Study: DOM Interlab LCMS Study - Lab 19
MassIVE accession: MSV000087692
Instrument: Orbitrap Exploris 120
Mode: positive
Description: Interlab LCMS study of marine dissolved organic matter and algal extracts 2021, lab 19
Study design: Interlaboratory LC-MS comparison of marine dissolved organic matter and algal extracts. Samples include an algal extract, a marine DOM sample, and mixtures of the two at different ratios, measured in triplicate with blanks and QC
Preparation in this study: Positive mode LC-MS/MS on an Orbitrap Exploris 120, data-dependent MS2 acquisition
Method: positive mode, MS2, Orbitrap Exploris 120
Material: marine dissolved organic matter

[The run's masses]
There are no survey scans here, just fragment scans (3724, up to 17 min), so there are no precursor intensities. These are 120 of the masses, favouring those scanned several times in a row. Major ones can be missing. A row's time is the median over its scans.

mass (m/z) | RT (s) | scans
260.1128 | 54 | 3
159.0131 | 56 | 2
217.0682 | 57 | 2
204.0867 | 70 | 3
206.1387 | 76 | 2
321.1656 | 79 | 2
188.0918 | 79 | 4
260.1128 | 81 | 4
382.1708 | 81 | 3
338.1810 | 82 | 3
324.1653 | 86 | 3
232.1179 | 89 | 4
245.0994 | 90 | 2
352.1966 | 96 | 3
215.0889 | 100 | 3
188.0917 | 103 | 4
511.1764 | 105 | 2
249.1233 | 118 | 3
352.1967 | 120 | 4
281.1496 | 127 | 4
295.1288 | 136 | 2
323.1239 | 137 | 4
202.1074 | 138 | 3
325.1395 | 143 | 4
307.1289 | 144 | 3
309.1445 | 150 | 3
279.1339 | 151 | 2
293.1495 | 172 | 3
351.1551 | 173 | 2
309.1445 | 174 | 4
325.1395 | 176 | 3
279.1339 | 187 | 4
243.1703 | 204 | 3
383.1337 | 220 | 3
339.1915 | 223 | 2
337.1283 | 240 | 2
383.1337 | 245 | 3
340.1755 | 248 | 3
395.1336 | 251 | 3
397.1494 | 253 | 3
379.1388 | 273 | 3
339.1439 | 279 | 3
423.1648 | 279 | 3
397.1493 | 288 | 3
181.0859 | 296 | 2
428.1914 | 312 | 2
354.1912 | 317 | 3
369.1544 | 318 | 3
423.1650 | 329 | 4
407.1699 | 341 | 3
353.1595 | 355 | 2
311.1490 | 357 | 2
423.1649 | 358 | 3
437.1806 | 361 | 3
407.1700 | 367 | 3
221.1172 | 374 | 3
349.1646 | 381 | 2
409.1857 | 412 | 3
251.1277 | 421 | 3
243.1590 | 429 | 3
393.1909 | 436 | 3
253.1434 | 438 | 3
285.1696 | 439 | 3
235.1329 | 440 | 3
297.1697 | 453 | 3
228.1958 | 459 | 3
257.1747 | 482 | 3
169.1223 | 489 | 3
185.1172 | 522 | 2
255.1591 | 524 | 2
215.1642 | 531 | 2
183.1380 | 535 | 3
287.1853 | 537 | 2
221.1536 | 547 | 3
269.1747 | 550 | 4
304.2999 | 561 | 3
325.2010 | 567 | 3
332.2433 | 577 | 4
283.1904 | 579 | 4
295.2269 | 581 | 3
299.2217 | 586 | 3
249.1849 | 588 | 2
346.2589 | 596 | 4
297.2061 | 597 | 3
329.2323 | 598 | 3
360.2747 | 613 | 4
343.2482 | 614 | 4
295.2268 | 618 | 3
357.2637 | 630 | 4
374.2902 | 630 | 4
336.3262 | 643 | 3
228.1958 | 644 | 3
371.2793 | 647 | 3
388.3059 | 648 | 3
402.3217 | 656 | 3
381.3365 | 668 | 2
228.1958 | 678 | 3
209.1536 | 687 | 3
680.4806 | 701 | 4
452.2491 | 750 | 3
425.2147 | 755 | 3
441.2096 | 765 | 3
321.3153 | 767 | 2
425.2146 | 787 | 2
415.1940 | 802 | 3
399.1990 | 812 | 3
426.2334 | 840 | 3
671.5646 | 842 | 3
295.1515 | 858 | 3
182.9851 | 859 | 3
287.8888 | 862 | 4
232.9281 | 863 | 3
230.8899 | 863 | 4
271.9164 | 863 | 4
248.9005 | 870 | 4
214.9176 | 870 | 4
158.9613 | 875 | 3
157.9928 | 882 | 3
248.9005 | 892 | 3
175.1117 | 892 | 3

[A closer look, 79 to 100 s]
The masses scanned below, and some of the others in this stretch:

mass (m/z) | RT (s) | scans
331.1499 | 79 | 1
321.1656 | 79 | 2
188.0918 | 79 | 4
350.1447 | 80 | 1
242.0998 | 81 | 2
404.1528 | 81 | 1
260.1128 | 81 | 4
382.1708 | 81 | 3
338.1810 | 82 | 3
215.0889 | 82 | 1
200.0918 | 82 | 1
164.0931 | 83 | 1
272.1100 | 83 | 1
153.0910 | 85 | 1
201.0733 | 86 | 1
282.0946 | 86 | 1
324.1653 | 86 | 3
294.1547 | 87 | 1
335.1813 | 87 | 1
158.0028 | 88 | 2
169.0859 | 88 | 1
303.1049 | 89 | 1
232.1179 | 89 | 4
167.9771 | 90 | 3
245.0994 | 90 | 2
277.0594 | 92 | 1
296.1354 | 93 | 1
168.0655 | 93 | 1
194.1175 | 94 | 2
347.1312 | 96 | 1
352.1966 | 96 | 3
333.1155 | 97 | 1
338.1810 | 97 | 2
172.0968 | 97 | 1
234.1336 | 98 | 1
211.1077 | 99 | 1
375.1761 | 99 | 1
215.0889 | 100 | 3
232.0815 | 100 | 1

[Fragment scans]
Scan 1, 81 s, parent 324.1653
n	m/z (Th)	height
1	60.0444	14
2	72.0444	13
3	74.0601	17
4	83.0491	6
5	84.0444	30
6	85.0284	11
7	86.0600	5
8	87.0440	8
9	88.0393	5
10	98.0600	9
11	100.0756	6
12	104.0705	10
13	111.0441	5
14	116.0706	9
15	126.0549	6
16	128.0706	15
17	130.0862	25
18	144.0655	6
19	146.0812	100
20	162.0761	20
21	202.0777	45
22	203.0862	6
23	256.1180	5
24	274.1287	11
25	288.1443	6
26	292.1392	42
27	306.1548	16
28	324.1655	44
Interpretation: C13H26NO8+; most likely C13H25NO8 as [M+H]+. No structure assigned. Class: Organooxygen compounds.
Assigned peaks:
  324.1655 C13H26NO8+ (precursor)
  306.1548 C13H24NO7+ loss of H2O
  292.1392 C12H22NO7+ loss of CH4O
  288.1443 C13H22NO6+ loss of 2 H2O
  274.1287 C12H20NO6+
  256.1180 C12H18NO5+
  162.0761 C6H12NO4+ loss of C7H14O4
  146.0812 C6H12NO3+ loss of C7H14O5
  144.0655 C6H10NO3+ loss of C7H16O5
  130.0862 C6H12NO2+ loss of C7H14O6
  128.0706 C6H10NO2+ loss of C7H16O6
  126.0549 C6H8NO2+
  116.0706 C5H10NO2+
  111.0441 C6H7O2+
  104.0705 C4H10NO2+
  100.0756 C5H10NO+
  98.0600 C5H8NO+
  88.0393 C3H6NO2+
  87.0440 C4H7O2+
  86.0600 C4H8NO+
  85.0284 C4H5O2+
  84.0444 C4H6NO+
  83.0491 C5H7O+
  74.0601 C3H8NO+
  72.0444 C3H6NO+
  60.0444 C2H6NO+

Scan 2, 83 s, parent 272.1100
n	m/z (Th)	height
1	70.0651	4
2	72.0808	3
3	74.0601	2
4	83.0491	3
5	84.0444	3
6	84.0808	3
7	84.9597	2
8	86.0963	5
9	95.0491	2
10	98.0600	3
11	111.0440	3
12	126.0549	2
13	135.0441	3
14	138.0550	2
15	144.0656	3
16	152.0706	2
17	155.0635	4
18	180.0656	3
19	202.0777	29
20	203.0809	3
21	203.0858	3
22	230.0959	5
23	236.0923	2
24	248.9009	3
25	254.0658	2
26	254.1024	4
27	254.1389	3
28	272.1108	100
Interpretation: Tentative composition C10H19NNaO6+. This ion alone may not settle the call.

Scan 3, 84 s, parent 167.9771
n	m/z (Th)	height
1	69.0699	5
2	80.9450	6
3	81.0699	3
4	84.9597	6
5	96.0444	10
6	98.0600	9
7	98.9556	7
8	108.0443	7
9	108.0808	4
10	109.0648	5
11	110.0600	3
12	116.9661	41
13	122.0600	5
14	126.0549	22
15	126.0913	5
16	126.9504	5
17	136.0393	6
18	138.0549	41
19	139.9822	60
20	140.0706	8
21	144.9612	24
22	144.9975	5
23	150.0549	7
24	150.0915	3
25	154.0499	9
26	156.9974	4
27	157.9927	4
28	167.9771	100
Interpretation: Reads as inorganic or metal-containing ion. This scan alone may not settle the call.

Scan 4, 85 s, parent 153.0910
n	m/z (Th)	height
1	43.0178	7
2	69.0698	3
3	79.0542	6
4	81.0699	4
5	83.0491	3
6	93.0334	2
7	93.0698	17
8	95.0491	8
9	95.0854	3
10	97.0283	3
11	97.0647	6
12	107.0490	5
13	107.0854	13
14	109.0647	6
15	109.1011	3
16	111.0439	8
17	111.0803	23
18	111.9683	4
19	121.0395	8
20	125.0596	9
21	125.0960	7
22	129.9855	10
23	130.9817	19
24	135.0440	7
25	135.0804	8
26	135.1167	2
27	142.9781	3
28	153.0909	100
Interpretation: The ion is C9H13O2+.
Assigned peaks:
  153.0909 C9H13O2+ (precursor)
  135.0804 C9H11O+ loss of H2O
  125.0960 C8H13O+ loss of CO
  125.0596 C7H9O2+ loss of C2H4
  111.0803 C7H11O+ loss of C2H2O
  111.0439 C6H7O2+ loss of C3H6
  109.1011 C8H13+ loss of CO2
  109.0647 C7H9O+ loss of C2H4O
  107.0854 C8H11+ loss of CH2O2
  107.0490 C7H7O+ loss of C2H6O
  97.0647 C6H9O+ loss of C3H4O
  97.0283 C5H5O2+ loss of C4H8
  95.0854 C7H11+ loss of C2H2O2
  95.0491 C6H7O+ loss of C3H6O
  93.0698 C7H9+ loss of C2H4O2
  93.0334 C6H5O+ loss of C3H8O
  83.0491 C5H7O+ loss of C4H6O
  81.0699 C6H9+ loss of C3H4O2
  79.0542 C6H7+ loss of C3H6O2
  69.0698 C5H9+ loss of C4H4O2
  43.0178 C2H3O+ loss of C7H10O

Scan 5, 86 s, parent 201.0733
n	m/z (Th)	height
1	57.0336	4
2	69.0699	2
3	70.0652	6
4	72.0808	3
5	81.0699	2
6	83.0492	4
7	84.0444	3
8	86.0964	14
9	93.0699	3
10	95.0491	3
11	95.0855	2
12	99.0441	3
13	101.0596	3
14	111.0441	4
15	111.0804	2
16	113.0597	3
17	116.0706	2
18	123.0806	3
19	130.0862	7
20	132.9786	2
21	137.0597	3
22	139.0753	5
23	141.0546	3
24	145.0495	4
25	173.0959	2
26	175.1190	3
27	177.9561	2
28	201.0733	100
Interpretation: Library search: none. No formula scored well. Small ions: 145.0495 C6H9O4+, 101.0596 C5H9O2+, 84.0444 C4H6NO+, 70.0652 C4H8N+, 69.0699 C5H9+, 57.0336 C3H5O+. Often a marker: 84.0444 (glutamate or glutamine fragment), 70.0652 (proline immonium); isomers are possible.

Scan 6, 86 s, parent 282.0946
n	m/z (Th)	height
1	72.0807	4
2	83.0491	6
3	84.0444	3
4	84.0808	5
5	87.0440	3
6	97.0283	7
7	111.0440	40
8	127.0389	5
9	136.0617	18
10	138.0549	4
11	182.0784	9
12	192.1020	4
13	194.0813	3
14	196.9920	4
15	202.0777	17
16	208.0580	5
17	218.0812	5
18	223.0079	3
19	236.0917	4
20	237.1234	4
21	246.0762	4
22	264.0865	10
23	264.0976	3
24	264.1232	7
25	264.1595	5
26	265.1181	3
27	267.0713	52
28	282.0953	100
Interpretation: C11H17NNaO6+; most likely C11H17NO6 as [M+Na]+. No structure assigned. Class: Carboxylic acids and derivatives. This ion alone may not settle the call.
Assigned peaks:
  282.0953 C11H17NNaO6+ (precursor)
  267.0713 C10H14NNaO6+•
  208.0580 C8H11NNaO4+ loss of C3H6O2
  194.0813 C10H12NO3+
  182.0784 C7H13NNaO3+ loss of C4H4O3
  138.0549 C7H8NO2+ loss of C4H9NaO4
  127.0389 C6H7O3+ loss of C5H10NNaO3
  111.0440 C6H7O2+ loss of C5H10NNaO4
  97.0283 C5H5O2+ loss of C6H12NNaO4
  87.0440 C4H7O2+ loss of C7H10NNaO4
  84.0808 C5H10N+ loss of C6H7NaO6
  84.0444 C4H6NO+ loss of C7H11NaO5
  83.0491 C5H7O+ loss of C6H10NNaO5
  72.0807 C4H10N+

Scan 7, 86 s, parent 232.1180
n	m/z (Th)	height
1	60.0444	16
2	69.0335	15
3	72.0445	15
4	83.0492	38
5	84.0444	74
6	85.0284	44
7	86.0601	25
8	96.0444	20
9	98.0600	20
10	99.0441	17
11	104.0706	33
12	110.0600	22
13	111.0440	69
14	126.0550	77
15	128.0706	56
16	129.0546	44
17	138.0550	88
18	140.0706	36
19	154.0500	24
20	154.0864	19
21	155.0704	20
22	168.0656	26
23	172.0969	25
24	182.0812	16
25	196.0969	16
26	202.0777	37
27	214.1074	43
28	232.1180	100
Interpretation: The ion is C10H18NO5+.
Assigned peaks:
  232.1180 C10H18NO5+ (precursor)
  214.1074 C10H16NO4+ loss of H2O
  196.0969 C10H14NO3+ loss of 2 H2O
  182.0812 C9H12NO3+
  172.0969 C8H14NO3+ loss of C2H4O2
  168.0656 C8H10NO3+
  155.0704 C8H11O3+ loss of C2H7NO2
  154.0864 C8H12NO2+ loss of C2H6O3
  154.0500 C7H8NO3+
  140.0706 C7H10NO2+ loss of C3H8O3
  138.0550 C7H8NO2+
  129.0546 C6H9O3+ loss of C4H9NO2
  128.0706 C6H10NO2+ loss of C4H8O3
  126.0550 C6H8NO2+ loss of C4H10O3
  111.0440 C6H7O2+ loss of C4H11NO3
  110.0600 C6H8NO+ loss of C4H10O4
  104.0706 C4H10NO2+ loss of C6H8O3
  99.0441 C5H7O2+ loss of C5H11NO3
  98.0600 C5H8NO+ loss of C5H10O4
  96.0444 C5H6NO+ loss of C5H12O4
  86.0601 C4H8NO+ loss of C6H10O4
  85.0284 C4H5O2+ loss of C6H13NO3
  84.0444 C4H6NO+ loss of C6H12O4
  83.0492 C5H7O+ loss of C5H11NO4
  72.0445 C3H6NO+ loss of C7H12O4
  69.0335 C4H5O+ loss of C6H13NO4
  60.0444 C2H6NO+ loss of C8H12O4

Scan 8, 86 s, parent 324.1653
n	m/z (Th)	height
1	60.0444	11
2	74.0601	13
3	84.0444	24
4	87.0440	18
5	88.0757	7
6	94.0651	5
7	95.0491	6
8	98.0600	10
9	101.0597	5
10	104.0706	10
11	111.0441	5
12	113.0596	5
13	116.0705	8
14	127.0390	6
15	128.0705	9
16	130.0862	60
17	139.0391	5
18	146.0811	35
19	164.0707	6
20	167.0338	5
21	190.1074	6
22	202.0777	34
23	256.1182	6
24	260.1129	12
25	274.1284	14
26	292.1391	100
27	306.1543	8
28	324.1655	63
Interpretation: The ion is C13H26NO8+. Class: Organooxygen compounds.
Assigned peaks:
  324.1655 C13H26NO8+ (precursor)
  306.1543 C13H24NO7+ loss of H2O
  292.1391 C12H22NO7+ loss of CH4O
  274.1284 C12H20NO6+
  260.1129 C11H18NO6+
  256.1182 C12H18NO5+
  190.1074 C8H16NO4+ loss of C5H10O4
  167.0338 C8H7O4+
  164.0707 C9H10NO2+
  146.0811 C6H12NO3+ loss of C7H14O5
  139.0391 C7H7O3+
  130.0862 C6H12NO2+ loss of C7H14O6
  128.0705 C6H10NO2+ loss of C7H16O6
  127.0390 C6H7O3+
  116.0705 C5H10NO2+
  113.0596 C6H9O2+
  111.0441 C6H7O2+
  104.0706 C4H10NO2+
  101.0597 C5H9O2+
  98.0600 C5H8NO+
  95.0491 C6H7O+
  94.0651 C6H8N+
  88.0757 C4H10NO+
  87.0440 C4H7O2+
  84.0444 C4H6NO+
  74.0601 C3H8NO+
  60.0444 C2H6NO+

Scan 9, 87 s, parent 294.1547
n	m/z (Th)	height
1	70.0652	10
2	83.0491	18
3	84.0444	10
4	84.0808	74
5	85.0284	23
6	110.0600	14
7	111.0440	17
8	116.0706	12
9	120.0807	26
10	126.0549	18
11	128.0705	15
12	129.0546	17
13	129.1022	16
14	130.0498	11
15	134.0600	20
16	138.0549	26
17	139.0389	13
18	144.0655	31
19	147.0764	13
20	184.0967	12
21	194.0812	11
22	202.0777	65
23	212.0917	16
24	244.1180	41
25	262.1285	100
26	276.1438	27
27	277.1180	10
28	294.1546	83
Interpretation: C12H24NO7+; most likely C12H23NO7 as [M+H]+. No structure assigned. Class: Organooxygen compounds.
Assigned peaks:
  294.1546 C12H24NO7+ (precursor)
  276.1438 C12H22NO6+ loss of H2O
  262.1285 C11H20NO6+ loss of CH4O
  244.1180 C11H18NO5+
  212.0917 C10H14NO4+
  194.0812 C10H12NO3+
  184.0967 C9H14NO3+
  144.0655 C6H10NO3+ loss of C6H14O4
  139.0389 C7H7O3+
  138.0549 C7H8NO2+
  134.0600 C8H8NO+
  130.0498 C5H8NO3+ loss of C7H16O4
  129.0546 C6H9O3+ loss of C6H15NO4
  128.0705 C6H10NO2+ loss of C6H14O5
  126.0549 C6H8NO2+
  120.0807 C8H10N+
  116.0706 C5H10NO2+ loss of C7H14O5
  111.0440 C6H7O2+
  110.0600 C6H8NO+
  85.0284 C4H5O2+
  84.0808 C5H10N+
  84.0444 C4H6NO+
  83.0491 C5H7O+
  70.0652 C4H8N+

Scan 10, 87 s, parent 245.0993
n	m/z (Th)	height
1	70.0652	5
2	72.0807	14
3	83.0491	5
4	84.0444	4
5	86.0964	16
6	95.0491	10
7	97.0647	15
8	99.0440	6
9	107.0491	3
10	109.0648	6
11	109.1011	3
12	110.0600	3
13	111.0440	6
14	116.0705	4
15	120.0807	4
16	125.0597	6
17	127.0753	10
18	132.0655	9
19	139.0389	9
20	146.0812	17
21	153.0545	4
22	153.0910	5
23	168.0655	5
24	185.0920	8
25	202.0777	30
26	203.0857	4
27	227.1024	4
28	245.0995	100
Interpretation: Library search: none. No formula scored well. Small ions: 168.0655 C8H10NO3+, 120.0807 C8H10N+, 116.0705 C5H10NO2+, 110.0600 C6H8NO+, 109.0648 C7H9O+, 107.0491 C7H7O+, 95.0491 C6H7O+, 86.0964 C5H12N+, 84.0444 C4H6NO+, 83.0491 C5H7O+, 72.0807 C4H10N+, 70.0652 C4H8N+. Often a marker: 86.0964 (leucine or isoleucine immonium), 70.0652 (proline immonium); isomers are possible.

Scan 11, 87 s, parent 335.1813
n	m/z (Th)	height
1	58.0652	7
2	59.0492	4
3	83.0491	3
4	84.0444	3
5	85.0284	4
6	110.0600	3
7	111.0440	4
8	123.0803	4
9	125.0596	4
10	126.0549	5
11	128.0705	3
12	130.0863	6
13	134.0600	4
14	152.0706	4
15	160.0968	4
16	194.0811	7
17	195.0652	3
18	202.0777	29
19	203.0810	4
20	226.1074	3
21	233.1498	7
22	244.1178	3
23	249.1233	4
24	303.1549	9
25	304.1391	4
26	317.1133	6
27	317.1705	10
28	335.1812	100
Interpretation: The ion is C14H27N2O7+. This ion alone may not settle the call.
Assigned peaks:
  335.1812 C14H27N2O7+ (precursor)
  317.1705 C14H25N2O6+ loss of H2O
  304.1391 C13H22NO7+ loss of CH5N
  303.1549 C13H23N2O6+ loss of CH4O
  249.1233 C13H17N2O3+
  244.1178 C11H18NO5+ loss of C3H9NO2
  233.1498 C10H21N2O4+ loss of C4H6O3
  226.1074 C11H16NO4+
  160.0968 C7H14NO3+ loss of C7H13NO4
  152.0706 C8H10NO2+
  134.0600 C8H8NO+
  130.0863 C6H12NO2+
  128.0705 C6H10NO2+
  126.0549 C6H8NO2+
  125.0596 C7H9O2+
  111.0440 C6H7O2+
  110.0600 C6H8NO+
  85.0284 C4H5O2+
  84.0444 C4H6NO+
  83.0491 C5H7O+
  59.0492 C3H7O+
  58.0652 C3H8N+

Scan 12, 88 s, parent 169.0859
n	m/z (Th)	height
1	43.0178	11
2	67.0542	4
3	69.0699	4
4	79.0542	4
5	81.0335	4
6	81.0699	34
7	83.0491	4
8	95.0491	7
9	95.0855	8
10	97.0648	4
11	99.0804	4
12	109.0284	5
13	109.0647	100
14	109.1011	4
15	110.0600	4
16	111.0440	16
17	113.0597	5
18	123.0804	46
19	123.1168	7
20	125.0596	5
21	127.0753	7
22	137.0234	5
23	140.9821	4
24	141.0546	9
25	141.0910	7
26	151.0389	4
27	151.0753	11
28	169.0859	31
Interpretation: C9H13O3+; most likely C9H12O3 as [M+H]+. No structure assigned.
Ranked candidates for C9H12O3 [M+H]+:
  3-methyl-2-(3-oxobutyl)-2H-furan-5-one, CC(=O)CCC1OC(=O)C=C1C (0.27)
  3,5-dimethyl-5-(2-oxopropyl)furan-2-one, CC(=O)CC1(C)C=C(C)C(=O)O1 (0.14)
  CC(=O)CCC1=C(C)COC1=O (in silico) (0.05)
  something else (0.54)
Assigned peaks:
  169.0859 C9H13O3+ (precursor)
  151.0753 C9H11O2+ loss of H2O
  141.0910 C8H13O2+ loss of CO
  141.0546 C7H9O3+ loss of C2H4
  127.0753 C7H11O2+ loss of C2H2O
  125.0596 C7H9O2+ loss of C2H4O
  113.0597 C6H9O2+ loss of C3H4O
  111.0440 C6H7O2+ loss of C3H6O
  109.0647 C7H9O+ loss of C2H4O2
  109.0284 C6H5O2+ loss of C3H8O
  97.0648 C6H9O+ loss of C3H4O2
  95.0855 C7H11+ loss of C2H2O3
  95.0491 C6H7O+ loss of C3H6O2
  81.0699 C6H9+ loss of C3H4O3
  79.0542 C6H7+ loss of C3H6O3
  67.0542 C5H7+ loss of C4H6O3
  43.0178 C2H3O+ loss of C7H10O2

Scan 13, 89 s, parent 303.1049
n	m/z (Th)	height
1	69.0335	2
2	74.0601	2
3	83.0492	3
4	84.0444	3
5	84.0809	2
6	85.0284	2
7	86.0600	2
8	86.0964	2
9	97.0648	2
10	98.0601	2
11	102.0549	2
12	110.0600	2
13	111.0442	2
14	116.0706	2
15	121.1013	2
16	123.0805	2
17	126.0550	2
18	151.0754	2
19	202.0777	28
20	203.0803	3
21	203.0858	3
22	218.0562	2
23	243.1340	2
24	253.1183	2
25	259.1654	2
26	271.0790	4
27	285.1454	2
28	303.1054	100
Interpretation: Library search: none. Tentative formulas, best first: C17H19O3S+ 0.33. Neutral losses: CH4O to 271.0790. Small ions: 151.0754 C9H11O2+, 126.0550 C6H8NO2+, 116.0706 C5H10NO2+, 111.0442 C6H7O2+, 110.0600 C6H8NO+, 102.0549 C4H8NO2+, 98.0601 C5H8NO+, 97.0648 C6H9O+, 86.0964 C5H12N+, 86.0600 C4H8NO+, 85.0284 C4H5O2+, 84.0809 C5H10N+, 84.0444 C4H6NO+, 83.0492 C5H7O+, 74.0601 C3H8NO+, 69.0335 C4H5O+.

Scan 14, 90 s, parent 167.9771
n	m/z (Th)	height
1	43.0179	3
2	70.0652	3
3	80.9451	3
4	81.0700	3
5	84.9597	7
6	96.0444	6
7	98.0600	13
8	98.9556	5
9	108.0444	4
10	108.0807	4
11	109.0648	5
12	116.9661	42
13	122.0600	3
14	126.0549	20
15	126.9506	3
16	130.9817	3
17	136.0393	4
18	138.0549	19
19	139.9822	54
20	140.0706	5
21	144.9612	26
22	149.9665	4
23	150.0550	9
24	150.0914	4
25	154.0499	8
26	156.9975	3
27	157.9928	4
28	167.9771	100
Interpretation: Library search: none. No formula scored well. Neutral losses: CO to 139.9822.

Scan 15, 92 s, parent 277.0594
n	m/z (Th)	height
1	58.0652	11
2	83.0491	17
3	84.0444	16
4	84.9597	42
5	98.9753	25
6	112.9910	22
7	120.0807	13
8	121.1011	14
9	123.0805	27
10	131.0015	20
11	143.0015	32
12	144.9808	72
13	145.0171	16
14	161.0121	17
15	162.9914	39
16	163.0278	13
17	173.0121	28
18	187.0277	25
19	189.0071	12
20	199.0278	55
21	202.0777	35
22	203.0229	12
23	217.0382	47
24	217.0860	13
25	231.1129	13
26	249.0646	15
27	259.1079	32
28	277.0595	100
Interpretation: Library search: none. No formula scored well. Neutral losses: CO to 249.0646, C2H4O2 to 217.0382, C5H8O4 to 145.0171, C6H10O4 to 131.0015. Small ions: 120.0807 C8H10N+, 84.0444 C4H6NO+, 83.0491 C5H7O+, 58.0652 C3H8N+. Often a marker: 120.0807 (phenylalanine immonium), 84.0444 (glutamate or glutamine fragment); isomers are possible.

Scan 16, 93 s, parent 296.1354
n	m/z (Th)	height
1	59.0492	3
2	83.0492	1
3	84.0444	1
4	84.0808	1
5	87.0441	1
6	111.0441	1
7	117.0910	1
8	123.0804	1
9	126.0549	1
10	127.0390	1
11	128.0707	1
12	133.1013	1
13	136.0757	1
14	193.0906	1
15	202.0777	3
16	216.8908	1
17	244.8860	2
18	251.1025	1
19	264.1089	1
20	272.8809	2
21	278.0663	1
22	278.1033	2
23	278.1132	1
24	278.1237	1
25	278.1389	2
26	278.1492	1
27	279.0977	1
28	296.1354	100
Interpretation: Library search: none. No formula scored well. Neutral losses: H2O to 278.1237, CH4O to 264.1089. Small ions: 136.0757 C8H10NO+, 133.1013 C10H13+, 128.0707 C6H10NO2+, 126.0549 C6H8NO2+, 117.0910 C6H13O2+, 111.0441 C6H7O2+, 87.0441 C4H7O2+, 84.0808 C5H10N+, 84.0444 C4H6NO+, 83.0492 C5H7O+, 59.0492 C3H7O+. Often a marker: 136.0757 (tyrosine immonium), 84.0808 (lysine or pipecolate immonium), 84.0444 (glutamate or glutamine fragment); isomers are possible.

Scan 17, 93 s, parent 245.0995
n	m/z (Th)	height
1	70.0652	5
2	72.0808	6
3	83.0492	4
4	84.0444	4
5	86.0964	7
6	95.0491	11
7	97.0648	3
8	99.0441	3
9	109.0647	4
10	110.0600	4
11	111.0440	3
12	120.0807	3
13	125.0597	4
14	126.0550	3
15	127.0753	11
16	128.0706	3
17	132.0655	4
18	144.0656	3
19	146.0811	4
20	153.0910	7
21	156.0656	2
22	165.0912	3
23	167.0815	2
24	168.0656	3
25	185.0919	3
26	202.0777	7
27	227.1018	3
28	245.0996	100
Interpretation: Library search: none. Tentative formulas, best first: C7H13N6O4+ 0.15. Small ions: 168.0656 C8H10NO3+, 167.0815 C8H11N2O2+, 128.0706 C6H10NO2+, 126.0550 C6H8NO2+, 120.0807 C8H10N+, 110.0600 C6H8NO+, 109.0647 C7H9O+, 95.0491 C6H7O+, 86.0964 C5H12N+, 84.0444 C4H6NO+, 83.0492 C5H7O+, 72.0808 C4H10N+, 70.0652 C4H8N+. Often a marker: 120.0807 (phenylalanine immonium), 86.0964 (leucine or isoleucine immonium), 84.0444 (glutamate or glutamine fragment); isomers are possible.

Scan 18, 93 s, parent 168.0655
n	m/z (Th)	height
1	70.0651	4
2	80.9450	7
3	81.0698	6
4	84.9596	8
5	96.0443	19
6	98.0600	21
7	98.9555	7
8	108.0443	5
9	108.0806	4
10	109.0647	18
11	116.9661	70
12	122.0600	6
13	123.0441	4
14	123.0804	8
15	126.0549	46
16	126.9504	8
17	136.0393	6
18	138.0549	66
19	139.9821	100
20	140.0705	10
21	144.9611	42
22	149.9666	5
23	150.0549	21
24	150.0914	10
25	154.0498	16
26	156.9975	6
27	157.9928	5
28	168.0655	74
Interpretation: The ion is C8H10NO3+. Possibly formed in the source.

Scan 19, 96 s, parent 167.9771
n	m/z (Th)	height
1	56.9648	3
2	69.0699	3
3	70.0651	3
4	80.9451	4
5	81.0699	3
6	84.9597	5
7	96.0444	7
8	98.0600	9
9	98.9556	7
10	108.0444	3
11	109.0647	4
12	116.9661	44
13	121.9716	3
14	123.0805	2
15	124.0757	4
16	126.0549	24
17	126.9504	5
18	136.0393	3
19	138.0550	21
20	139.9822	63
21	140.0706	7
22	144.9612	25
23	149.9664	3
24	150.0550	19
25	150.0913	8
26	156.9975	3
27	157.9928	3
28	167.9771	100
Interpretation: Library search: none. No formula scored well. Neutral losses: CO to 139.9822.

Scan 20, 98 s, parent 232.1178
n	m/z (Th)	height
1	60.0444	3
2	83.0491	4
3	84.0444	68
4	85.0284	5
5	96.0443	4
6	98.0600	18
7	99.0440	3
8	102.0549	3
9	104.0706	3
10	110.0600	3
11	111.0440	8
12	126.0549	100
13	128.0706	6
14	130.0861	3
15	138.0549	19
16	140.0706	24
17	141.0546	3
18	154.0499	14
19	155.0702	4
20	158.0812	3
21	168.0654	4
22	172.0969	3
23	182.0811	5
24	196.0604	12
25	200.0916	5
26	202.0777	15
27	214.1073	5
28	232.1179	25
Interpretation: The ion is C10H18NO5+.
Assigned peaks:
  232.1179 C10H18NO5+ (precursor)
  214.1073 C10H16NO4+ loss of H2O
  200.0916 C9H14NO4+ loss of CH4O
  182.0811 C9H12NO3+
  168.0654 C8H10NO3+
  155.0702 C8H11O3+ loss of C2H7NO2
  154.0499 C7H8NO3+
  140.0706 C7H10NO2+ loss of C3H8O3
  138.0549 C7H8NO2+
  128.0706 C6H10NO2+ loss of C4H8O3
  126.0549 C6H8NO2+ loss of C4H10O3
  111.0440 C6H7O2+ loss of C4H11NO3
  98.0600 C5H8NO+ loss of C5H10O4
  96.0443 C5H6NO+ loss of C5H12O4
  85.0284 C4H5O2+ loss of C6H13NO3
  84.0444 C4H6NO+ loss of C6H12O4

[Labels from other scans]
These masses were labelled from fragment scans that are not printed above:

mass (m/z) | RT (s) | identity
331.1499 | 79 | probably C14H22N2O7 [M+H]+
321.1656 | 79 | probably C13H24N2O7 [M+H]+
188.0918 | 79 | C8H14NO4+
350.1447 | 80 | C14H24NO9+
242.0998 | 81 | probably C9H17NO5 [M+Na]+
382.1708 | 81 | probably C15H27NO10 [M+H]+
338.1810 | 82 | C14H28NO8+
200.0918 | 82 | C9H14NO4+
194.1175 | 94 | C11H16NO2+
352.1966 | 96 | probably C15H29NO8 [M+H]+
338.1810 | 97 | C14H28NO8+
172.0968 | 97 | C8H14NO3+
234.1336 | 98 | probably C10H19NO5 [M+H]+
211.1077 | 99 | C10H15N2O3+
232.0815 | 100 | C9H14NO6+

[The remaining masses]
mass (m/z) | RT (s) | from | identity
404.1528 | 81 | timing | probably [M+Na]+ of the molecule that gives 382.1708 (C15H27NO10)
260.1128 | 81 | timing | probably [M+H]+ of the molecule that gives 282.0946 (C11H17NO6)
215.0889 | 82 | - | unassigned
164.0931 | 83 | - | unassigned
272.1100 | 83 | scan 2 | tentatively C10H19NNaO6+
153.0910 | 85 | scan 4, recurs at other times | C9H13O2+ (perhaps background, or a peak's tail)
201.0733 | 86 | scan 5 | unassigned
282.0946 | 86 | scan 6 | probably C11H17NO6 [M+Na]+
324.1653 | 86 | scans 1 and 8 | probably C13H25NO8 [M+H]+
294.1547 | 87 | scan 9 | probably C12H23NO7 [M+H]+
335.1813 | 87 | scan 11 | probably C14H27N2O7+
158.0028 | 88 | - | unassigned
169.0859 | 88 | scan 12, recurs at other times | probably C9H12O3 [M+H]+ (perhaps background, or a peak's tail)
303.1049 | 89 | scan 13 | unassigned
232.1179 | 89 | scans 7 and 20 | C10H18NO5+
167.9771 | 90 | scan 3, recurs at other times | probably an inorganic or metal-containing ion (perhaps background, or a peak's tail)
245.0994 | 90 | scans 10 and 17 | unassigned
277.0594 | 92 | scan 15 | unassigned
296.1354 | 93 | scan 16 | unassigned
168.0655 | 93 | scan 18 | probably C8H10NO3+
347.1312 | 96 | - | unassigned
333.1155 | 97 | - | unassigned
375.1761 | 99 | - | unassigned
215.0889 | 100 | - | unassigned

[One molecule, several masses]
- At 81 s, 2 masses probably come from one molecule, C15H27NO10: 382.1708 [M+H]+ and 404.1528 [M+Na]+.
- At 86 s, 2 masses probably come from one molecule, C11H17NO6: 282.0946 [M+Na]+ and 260.1128 [M+H]+.